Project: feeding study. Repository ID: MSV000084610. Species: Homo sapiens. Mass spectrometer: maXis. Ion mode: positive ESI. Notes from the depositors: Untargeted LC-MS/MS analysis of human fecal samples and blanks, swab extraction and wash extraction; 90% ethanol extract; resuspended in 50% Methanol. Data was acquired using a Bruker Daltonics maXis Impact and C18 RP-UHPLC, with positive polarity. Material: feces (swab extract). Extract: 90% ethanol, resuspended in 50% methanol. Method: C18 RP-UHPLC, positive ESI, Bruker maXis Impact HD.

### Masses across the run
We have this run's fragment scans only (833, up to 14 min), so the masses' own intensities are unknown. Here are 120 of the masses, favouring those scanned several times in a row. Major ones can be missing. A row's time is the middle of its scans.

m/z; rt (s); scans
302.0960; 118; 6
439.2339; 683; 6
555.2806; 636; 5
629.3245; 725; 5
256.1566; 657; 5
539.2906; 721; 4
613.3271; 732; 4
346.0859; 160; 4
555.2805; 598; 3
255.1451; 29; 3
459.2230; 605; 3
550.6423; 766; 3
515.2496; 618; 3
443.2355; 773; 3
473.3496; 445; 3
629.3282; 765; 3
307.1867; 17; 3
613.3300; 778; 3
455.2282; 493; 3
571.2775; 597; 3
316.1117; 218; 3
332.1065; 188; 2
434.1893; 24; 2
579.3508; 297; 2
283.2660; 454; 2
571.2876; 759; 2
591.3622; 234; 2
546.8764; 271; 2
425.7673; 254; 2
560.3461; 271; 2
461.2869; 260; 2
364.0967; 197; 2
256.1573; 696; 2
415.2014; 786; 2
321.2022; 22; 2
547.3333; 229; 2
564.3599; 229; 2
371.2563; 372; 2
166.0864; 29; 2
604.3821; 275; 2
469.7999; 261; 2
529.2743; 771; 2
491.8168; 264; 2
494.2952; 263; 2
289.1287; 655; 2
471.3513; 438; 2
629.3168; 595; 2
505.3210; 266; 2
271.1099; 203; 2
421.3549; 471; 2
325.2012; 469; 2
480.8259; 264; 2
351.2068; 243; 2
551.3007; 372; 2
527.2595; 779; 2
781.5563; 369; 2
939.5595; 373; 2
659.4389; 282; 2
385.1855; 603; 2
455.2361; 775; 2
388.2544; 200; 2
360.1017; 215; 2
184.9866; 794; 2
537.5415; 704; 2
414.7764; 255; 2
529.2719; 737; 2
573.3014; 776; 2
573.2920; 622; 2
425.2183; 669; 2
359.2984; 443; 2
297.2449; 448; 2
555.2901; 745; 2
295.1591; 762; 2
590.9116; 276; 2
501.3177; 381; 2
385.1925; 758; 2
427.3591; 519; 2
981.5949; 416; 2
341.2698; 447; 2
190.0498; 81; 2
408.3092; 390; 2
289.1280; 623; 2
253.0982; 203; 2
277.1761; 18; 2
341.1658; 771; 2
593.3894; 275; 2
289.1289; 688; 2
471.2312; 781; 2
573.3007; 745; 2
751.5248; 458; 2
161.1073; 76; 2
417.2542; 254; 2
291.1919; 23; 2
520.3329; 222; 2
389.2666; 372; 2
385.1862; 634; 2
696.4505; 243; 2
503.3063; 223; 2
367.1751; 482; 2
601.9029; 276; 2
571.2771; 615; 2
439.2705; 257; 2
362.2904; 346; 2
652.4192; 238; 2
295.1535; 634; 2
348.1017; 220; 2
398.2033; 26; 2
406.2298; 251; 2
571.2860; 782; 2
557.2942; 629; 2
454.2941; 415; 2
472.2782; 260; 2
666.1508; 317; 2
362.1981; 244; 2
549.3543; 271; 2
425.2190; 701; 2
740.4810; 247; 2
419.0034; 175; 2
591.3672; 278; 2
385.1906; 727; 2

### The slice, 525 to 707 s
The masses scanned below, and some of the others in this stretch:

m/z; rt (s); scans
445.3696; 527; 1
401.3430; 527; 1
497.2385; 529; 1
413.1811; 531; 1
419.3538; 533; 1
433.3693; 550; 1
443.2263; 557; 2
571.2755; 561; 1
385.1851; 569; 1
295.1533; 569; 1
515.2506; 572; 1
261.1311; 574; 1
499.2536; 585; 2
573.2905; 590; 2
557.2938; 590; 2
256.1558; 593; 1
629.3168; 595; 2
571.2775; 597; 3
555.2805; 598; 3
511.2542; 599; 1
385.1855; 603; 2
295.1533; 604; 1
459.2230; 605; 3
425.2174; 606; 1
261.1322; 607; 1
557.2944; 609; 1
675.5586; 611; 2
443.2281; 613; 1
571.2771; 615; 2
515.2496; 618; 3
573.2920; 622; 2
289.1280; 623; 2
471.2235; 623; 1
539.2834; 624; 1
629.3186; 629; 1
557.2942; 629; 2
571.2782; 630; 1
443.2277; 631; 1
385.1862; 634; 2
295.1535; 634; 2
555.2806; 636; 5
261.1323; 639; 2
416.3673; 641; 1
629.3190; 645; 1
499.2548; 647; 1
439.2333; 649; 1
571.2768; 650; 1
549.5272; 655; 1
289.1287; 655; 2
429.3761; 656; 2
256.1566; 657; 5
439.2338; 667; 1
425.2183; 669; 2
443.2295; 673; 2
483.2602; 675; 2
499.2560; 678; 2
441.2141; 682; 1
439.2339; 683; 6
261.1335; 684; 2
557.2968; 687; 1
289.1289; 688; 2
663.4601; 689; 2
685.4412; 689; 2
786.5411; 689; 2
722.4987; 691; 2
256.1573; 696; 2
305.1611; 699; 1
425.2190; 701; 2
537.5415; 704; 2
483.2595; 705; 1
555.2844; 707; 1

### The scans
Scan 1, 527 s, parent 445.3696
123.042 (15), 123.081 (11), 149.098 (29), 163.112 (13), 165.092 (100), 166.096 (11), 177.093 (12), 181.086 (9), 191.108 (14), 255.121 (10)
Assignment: The ion is C29H49O3+. This scan alone may not settle the call. Confidence 0.91.
Peak formulas, by exact mass:
  m/z 123.081 C8H11O+
  m/z 149.098 C10H13O+
  m/z 163.112 C11H15O+
  m/z 165.092 C10H13O2+
  m/z 181.086 C10H13O3+

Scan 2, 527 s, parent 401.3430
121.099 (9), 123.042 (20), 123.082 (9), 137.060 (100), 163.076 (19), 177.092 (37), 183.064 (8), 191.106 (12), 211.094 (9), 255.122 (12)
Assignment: Candidate ion formulas, none certain: C27H45O2+, score 0.77. Under C27H45O2+: peaks explained: 191.106 C12H15O2+, 177.092 C11H13O2+, 163.076 C10H11O2+, 137.060 C8H9O2+, 123.082 C8H11O+.

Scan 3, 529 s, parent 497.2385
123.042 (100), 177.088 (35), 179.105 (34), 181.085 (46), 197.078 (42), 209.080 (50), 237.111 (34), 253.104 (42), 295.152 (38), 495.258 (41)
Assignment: No confident match or formula.

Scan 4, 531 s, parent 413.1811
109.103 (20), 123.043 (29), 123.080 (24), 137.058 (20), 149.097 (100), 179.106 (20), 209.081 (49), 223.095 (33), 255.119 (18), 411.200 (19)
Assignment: Candidate ion formulas, none certain: C21H25N4O5+, score 0.11.

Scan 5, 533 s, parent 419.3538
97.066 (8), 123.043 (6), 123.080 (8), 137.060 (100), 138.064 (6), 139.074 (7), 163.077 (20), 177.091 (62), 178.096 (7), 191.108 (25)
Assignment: [M+H]+ of C27H46O3; a weak lead is Cc1cc(O)cc2c1OC(C)(CCCC(C)CCCC(C)CCCC(C)CO)CC2 or something close to it. Confidence 0.52. Class: Prenol lipids.
Candidates for C27H46O3 [M+H]+, with the chance of each:
  Cc1cc(O)cc2c1OC(C)(CCCC(C)CCCC(C)CCCC(C)CO)CC2: 0.42
  none of these: 0.58
Peak formulas, by exact mass:
  m/z 123.080 C8H11O+
  m/z 137.060 C8H9O2+
  m/z 177.091 C11H13O2+
  m/z 191.108 C12H15O2+

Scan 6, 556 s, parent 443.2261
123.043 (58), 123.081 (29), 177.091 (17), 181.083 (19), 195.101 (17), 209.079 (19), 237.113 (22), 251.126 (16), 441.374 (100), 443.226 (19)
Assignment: Tentative composition C20H36NaO9+. This scan alone may not settle the call. Confidence 0.71.
Peak formulas, by exact mass:
  m/z 123.043 C5H8NaO2+
  m/z 123.081 C8H11O+
  m/z 177.091 C11H13O2+
  m/z 181.083 C8H14NaO3+
  m/z 209.079 C9H14NaO4+
  m/z 237.113 C13H17O4+
  m/z 251.126 C12H20NaO4+
  m/z 443.226 precursor

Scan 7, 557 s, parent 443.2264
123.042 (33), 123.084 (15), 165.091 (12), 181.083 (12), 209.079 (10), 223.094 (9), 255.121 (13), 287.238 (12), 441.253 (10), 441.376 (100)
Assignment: Tentative composition C20H36NaO9+. This scan alone may not settle the call. Much of the strong signal is not assigned to this ion.

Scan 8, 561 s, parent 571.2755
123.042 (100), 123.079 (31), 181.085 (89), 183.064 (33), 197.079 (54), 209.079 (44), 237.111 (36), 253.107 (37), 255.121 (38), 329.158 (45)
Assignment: No annotation.

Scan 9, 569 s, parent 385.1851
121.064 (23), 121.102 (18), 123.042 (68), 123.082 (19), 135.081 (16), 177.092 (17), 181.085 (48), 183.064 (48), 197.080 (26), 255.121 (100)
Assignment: Tentative composition C17H30NaO8+. Confidence 0.60.
Peak formulas, by exact mass:
  m/z 121.064 C8H9O+
  m/z 121.102 C9H13+
  m/z 123.042 C5H8NaO2+
  m/z 123.082 C8H11O+
  m/z 135.081 C9H11O+
  m/z 177.092 C11H13O2+

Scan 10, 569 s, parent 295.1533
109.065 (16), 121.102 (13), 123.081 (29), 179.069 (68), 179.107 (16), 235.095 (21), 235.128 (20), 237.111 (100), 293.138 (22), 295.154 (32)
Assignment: Tentative composition C16H23O5+. This spectrum alone may not be enough to confirm it. Confidence 0.68.
Peak formulas, by exact mass:
  m/z 109.065 C7H9O+
  m/z 121.102 C9H13+
  m/z 123.081 C8H11O+
  m/z 179.107 C11H15O2+
  m/z 235.095 C13H15O4+ loss of C3H8O
  m/z 237.111 C13H17O4+ loss of C3H6O
  m/z 295.154 precursor

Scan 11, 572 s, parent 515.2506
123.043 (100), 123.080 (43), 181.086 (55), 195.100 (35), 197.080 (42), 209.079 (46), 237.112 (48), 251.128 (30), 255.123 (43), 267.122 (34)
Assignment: Tentative composition C21H35N6O9+. This spectrum alone may not be enough to confirm it. Confidence 0.56.
Peak formulas, by exact mass:
  m/z 123.080 C8H11O+
  m/z 181.086 C10H13O3+
  m/z 209.079 C7H9N6O2+

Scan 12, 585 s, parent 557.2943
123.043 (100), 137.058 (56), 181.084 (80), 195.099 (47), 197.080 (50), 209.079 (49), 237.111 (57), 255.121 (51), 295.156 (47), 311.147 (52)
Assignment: Candidate ion formulas, none certain: C26H46NaO11+, score 0.12.

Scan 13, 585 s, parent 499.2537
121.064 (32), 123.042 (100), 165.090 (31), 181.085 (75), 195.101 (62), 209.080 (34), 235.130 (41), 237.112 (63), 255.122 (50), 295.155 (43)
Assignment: No confident match or formula.

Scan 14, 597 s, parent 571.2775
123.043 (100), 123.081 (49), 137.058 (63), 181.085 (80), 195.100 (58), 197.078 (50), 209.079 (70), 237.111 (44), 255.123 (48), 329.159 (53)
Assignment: Fragments with one fitting formula: 123.081 C8H11O+.

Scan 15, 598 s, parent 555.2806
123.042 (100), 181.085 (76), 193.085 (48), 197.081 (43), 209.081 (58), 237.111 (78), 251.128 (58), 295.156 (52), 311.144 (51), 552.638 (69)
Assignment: No confident match or formula.

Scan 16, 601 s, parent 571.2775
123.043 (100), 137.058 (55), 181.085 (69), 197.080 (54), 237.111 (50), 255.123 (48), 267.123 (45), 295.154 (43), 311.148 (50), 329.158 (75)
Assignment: No annotation.

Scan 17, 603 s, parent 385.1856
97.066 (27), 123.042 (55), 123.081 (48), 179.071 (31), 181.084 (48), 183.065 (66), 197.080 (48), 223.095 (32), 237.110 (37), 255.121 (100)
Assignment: Fragments with one fitting formula: 97.066 C6H9O+.

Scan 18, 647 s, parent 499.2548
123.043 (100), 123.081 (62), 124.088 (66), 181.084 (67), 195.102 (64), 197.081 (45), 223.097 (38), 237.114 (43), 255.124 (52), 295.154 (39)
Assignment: Tentative composition C23H40NaO10+. Confidence 0.56.
Peak formulas, by exact mass:
  m/z 123.043 C7H7O2+
  m/z 123.081 C8H11O+
  m/z 181.084 C8H14NaO3+
  m/z 195.102 C11H15O3+
  m/z 197.081 C10H13O4+
  m/z 223.097 C12H15O4+
  m/z 237.114 C13H17O4+
  m/z 255.124 C13H19O5+

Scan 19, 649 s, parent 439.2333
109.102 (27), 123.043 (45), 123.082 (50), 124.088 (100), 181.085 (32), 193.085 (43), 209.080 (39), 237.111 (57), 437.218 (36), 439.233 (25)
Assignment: Fragments with one fitting formula: 109.102 C8H13+.

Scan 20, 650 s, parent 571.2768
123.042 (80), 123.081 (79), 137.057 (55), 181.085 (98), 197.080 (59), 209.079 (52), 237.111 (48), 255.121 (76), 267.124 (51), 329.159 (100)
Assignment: Fragments with one fitting formula: 123.081 C8H11O+.

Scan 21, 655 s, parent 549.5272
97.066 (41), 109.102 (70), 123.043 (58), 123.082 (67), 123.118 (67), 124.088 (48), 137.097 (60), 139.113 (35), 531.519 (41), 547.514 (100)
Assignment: Losses from the precursor: H2O to 531.519. Fragments with one fitting formula: 137.097 C9H13O+, 123.118 C9H15+, 123.082 C8H11O+, 109.102 C8H13+.

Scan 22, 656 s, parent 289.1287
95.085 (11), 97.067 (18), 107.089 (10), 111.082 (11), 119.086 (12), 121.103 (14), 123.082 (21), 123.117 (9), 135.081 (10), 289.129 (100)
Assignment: Fragments with one fitting formula: 135.081 C9H11O+, 123.117 C9H15+, 119.086 C9H11+, 95.085 C7H11+.

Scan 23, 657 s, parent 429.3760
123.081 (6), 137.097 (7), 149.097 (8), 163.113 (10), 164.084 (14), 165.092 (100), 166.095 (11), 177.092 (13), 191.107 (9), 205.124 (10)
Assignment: Ion C29H49O2+, likely [M+H]+ of C29H48O2; structure open. Confidence 0.72.
Peak formulas, by exact mass:
  m/z 123.081 C8H11O+
  m/z 137.097 C9H13O+
  m/z 149.097 C10H13O+
  m/z 163.113 C11H15O+
  m/z 165.092 C10H13O2+
  m/z 177.092 C11H13O2+
  m/z 191.107 C12H15O2+
  m/z 205.124 C13H17O2+

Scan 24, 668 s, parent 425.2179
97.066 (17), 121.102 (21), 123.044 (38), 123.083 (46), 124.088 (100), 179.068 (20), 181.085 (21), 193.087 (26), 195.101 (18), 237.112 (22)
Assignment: Fragments with one fitting formula: 121.102 C9H13+, 97.066 C6H9O+.

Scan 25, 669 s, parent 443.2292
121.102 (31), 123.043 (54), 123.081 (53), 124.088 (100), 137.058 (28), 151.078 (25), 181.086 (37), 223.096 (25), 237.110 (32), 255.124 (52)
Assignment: Fragments with one fitting formula: 121.102 C9H13+. Candidate ion formulas, none certain: C23H31N4O5+, score 0.09.

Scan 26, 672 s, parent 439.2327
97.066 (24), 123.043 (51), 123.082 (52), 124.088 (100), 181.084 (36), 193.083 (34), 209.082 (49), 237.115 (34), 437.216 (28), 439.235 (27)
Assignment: Fragments with one fitting formula: 123.082 C8H11O+, 97.066 C6H9O+.

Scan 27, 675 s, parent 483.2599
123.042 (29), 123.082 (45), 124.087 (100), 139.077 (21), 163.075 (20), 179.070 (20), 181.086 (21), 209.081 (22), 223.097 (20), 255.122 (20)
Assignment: Fragments with one fitting formula: 139.077 C8H11O2+.

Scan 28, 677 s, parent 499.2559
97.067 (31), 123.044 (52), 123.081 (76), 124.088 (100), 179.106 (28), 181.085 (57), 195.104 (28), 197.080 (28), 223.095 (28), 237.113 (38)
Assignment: Tentative composition C23H40NaO10+. Confidence 0.56.
Peak formulas, by exact mass:
  m/z 123.044 C7H7O2+
  m/z 123.081 C8H11O+
  m/z 179.106 C11H15O2+
  m/z 237.113 C13H17O4+

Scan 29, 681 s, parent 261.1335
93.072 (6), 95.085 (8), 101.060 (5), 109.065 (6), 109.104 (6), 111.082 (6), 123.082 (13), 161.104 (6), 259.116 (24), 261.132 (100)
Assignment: Tentative composition C12H21O6+.

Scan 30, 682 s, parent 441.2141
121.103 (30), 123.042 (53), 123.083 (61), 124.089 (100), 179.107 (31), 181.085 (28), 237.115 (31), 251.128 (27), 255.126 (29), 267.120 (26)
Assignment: Not annotated.

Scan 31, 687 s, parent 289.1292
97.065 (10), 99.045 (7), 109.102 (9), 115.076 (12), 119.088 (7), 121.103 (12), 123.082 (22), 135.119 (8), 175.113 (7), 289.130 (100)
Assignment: Fragments with one fitting formula: 123.082 C8H11O+, 115.076 C6H11O2+, 109.102 C8H13+.

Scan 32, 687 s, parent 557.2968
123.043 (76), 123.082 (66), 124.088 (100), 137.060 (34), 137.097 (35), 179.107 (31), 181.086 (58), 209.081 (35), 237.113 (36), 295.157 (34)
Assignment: Fragments with one fitting formula: 137.097 C9H13O+.

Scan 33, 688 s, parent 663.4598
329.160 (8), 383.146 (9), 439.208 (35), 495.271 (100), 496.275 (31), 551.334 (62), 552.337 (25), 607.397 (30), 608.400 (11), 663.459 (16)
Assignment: Likely Tris(2,4-di-tert-butylphenyl)phosphate, CC(C)(C)c1ccc(OP(=O)(Oc2ccc(C(C)(C)C)cc2C(C)(C)C)Oc2ccc(C(C)(C)C)cc2C(C)(C)C)c(C(C)(C)C)c1 (C42H63O4P, [M+H]+).

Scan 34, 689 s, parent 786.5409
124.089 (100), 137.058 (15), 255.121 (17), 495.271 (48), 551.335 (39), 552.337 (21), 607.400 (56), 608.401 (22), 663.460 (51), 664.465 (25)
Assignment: Unassigned.

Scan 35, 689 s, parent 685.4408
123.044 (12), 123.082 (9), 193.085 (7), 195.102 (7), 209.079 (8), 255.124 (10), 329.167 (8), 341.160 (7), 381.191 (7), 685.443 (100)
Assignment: Appears at about the same time as scan 33, and the two masses fit one molecule, C42H63O4P, as [M+H]+ there and [M+Na]+ here. Going by this scan only: Fragments with one fitting formula: 123.082 C8H11O+.

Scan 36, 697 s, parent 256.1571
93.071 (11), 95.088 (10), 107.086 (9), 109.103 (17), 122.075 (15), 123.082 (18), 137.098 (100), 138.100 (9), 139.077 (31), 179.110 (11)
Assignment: Fragments with one fitting formula: 139.077 C8H11O2+, 109.103 C8H13+, 107.086 C8H11+, 93.071 C7H9+.

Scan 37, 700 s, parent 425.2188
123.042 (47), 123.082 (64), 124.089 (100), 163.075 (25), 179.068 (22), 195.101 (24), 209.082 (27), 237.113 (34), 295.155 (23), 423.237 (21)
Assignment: No confident match or formula.

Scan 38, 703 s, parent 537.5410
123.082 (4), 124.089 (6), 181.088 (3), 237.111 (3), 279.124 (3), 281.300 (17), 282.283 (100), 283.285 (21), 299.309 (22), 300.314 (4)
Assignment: Tentative composition C34H69N2O2+. Much of the strong signal is not assigned to this ion.

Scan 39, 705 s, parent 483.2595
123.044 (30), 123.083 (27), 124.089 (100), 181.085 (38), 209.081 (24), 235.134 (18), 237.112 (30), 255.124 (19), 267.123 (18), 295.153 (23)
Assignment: No confident match or formula.

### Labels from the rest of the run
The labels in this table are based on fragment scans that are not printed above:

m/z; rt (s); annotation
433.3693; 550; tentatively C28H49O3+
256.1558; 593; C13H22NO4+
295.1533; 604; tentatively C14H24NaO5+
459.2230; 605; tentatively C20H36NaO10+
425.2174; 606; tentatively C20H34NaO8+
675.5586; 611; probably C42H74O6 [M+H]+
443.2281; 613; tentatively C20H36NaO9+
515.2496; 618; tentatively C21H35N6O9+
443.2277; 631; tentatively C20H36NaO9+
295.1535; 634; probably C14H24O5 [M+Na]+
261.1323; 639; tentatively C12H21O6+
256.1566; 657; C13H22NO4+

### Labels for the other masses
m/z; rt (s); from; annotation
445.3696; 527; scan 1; probably C29H49O3+
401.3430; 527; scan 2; unassigned
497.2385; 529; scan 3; unassigned
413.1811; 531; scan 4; unassigned
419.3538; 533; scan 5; tentatively Cc1cc(O)cc2c1OC(C)(CCCC(C)CCCC(C)CCCC(C)CO)CC2 or an isomer, C27H46O3 [M+H]+
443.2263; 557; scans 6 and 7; tentatively C20H36NaO9+
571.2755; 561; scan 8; unassigned
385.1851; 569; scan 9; tentatively C17H30NaO8+
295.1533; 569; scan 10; tentatively C16H23O5+
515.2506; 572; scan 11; tentatively C21H35N6O9+
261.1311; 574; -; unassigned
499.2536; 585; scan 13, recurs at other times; unassigned (perhaps background, or a peak's tail)
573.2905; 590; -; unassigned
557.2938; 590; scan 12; unassigned
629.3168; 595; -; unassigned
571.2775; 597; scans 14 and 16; unassigned
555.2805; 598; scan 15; unassigned
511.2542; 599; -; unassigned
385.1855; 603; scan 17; unassigned
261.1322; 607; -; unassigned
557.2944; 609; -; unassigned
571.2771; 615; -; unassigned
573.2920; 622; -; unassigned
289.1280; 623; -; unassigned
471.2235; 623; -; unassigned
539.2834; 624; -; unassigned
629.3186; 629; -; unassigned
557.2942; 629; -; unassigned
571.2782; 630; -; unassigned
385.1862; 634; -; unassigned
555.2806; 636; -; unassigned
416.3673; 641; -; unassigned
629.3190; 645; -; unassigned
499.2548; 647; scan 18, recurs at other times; tentatively C23H40NaO10+ (perhaps background, or a peak's tail)
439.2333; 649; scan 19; unassigned
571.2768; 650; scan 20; unassigned
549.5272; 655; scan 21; unassigned
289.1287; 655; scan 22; unassigned
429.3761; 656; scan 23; probably C29H48O2 [M+H]+
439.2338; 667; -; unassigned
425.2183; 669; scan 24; unassigned
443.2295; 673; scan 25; unassigned
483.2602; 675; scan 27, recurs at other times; unassigned (perhaps background, or a peak's tail)
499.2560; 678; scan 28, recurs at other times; tentatively C23H40NaO10+ (perhaps background, or a peak's tail)
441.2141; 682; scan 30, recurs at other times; unassigned (perhaps background, or a peak's tail)
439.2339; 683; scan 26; unassigned
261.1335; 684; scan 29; tentatively C12H21O6+
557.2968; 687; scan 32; unassigned
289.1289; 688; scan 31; unassigned
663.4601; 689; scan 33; likely Tris(2,4-di-tert-butylphenyl)phosphate, C42H63O4P [M+H]+, usually a lab contaminant
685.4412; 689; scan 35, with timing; probably [M+Na]+ of the molecule that gives 663.4601 (likely Tris(2,4-di-tert-butylphenyl)phosphate), usually a lab contaminant
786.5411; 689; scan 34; unassigned
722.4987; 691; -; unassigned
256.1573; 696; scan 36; unassigned
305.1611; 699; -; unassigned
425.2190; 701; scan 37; unassigned
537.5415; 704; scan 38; tentatively C34H69N2O2+ (the spectrum may be mixed)
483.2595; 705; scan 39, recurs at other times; unassigned (perhaps background, or a peak's tail)
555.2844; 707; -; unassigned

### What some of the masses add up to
- At 689 s, 2 masses probably come from one molecule, likely Tris(2,4-di-tert-butylphenyl)phosphate (C42H63O4P), usually a lab contaminant: 663.4601 [M+H]+ and 685.4412 [M+Na]+.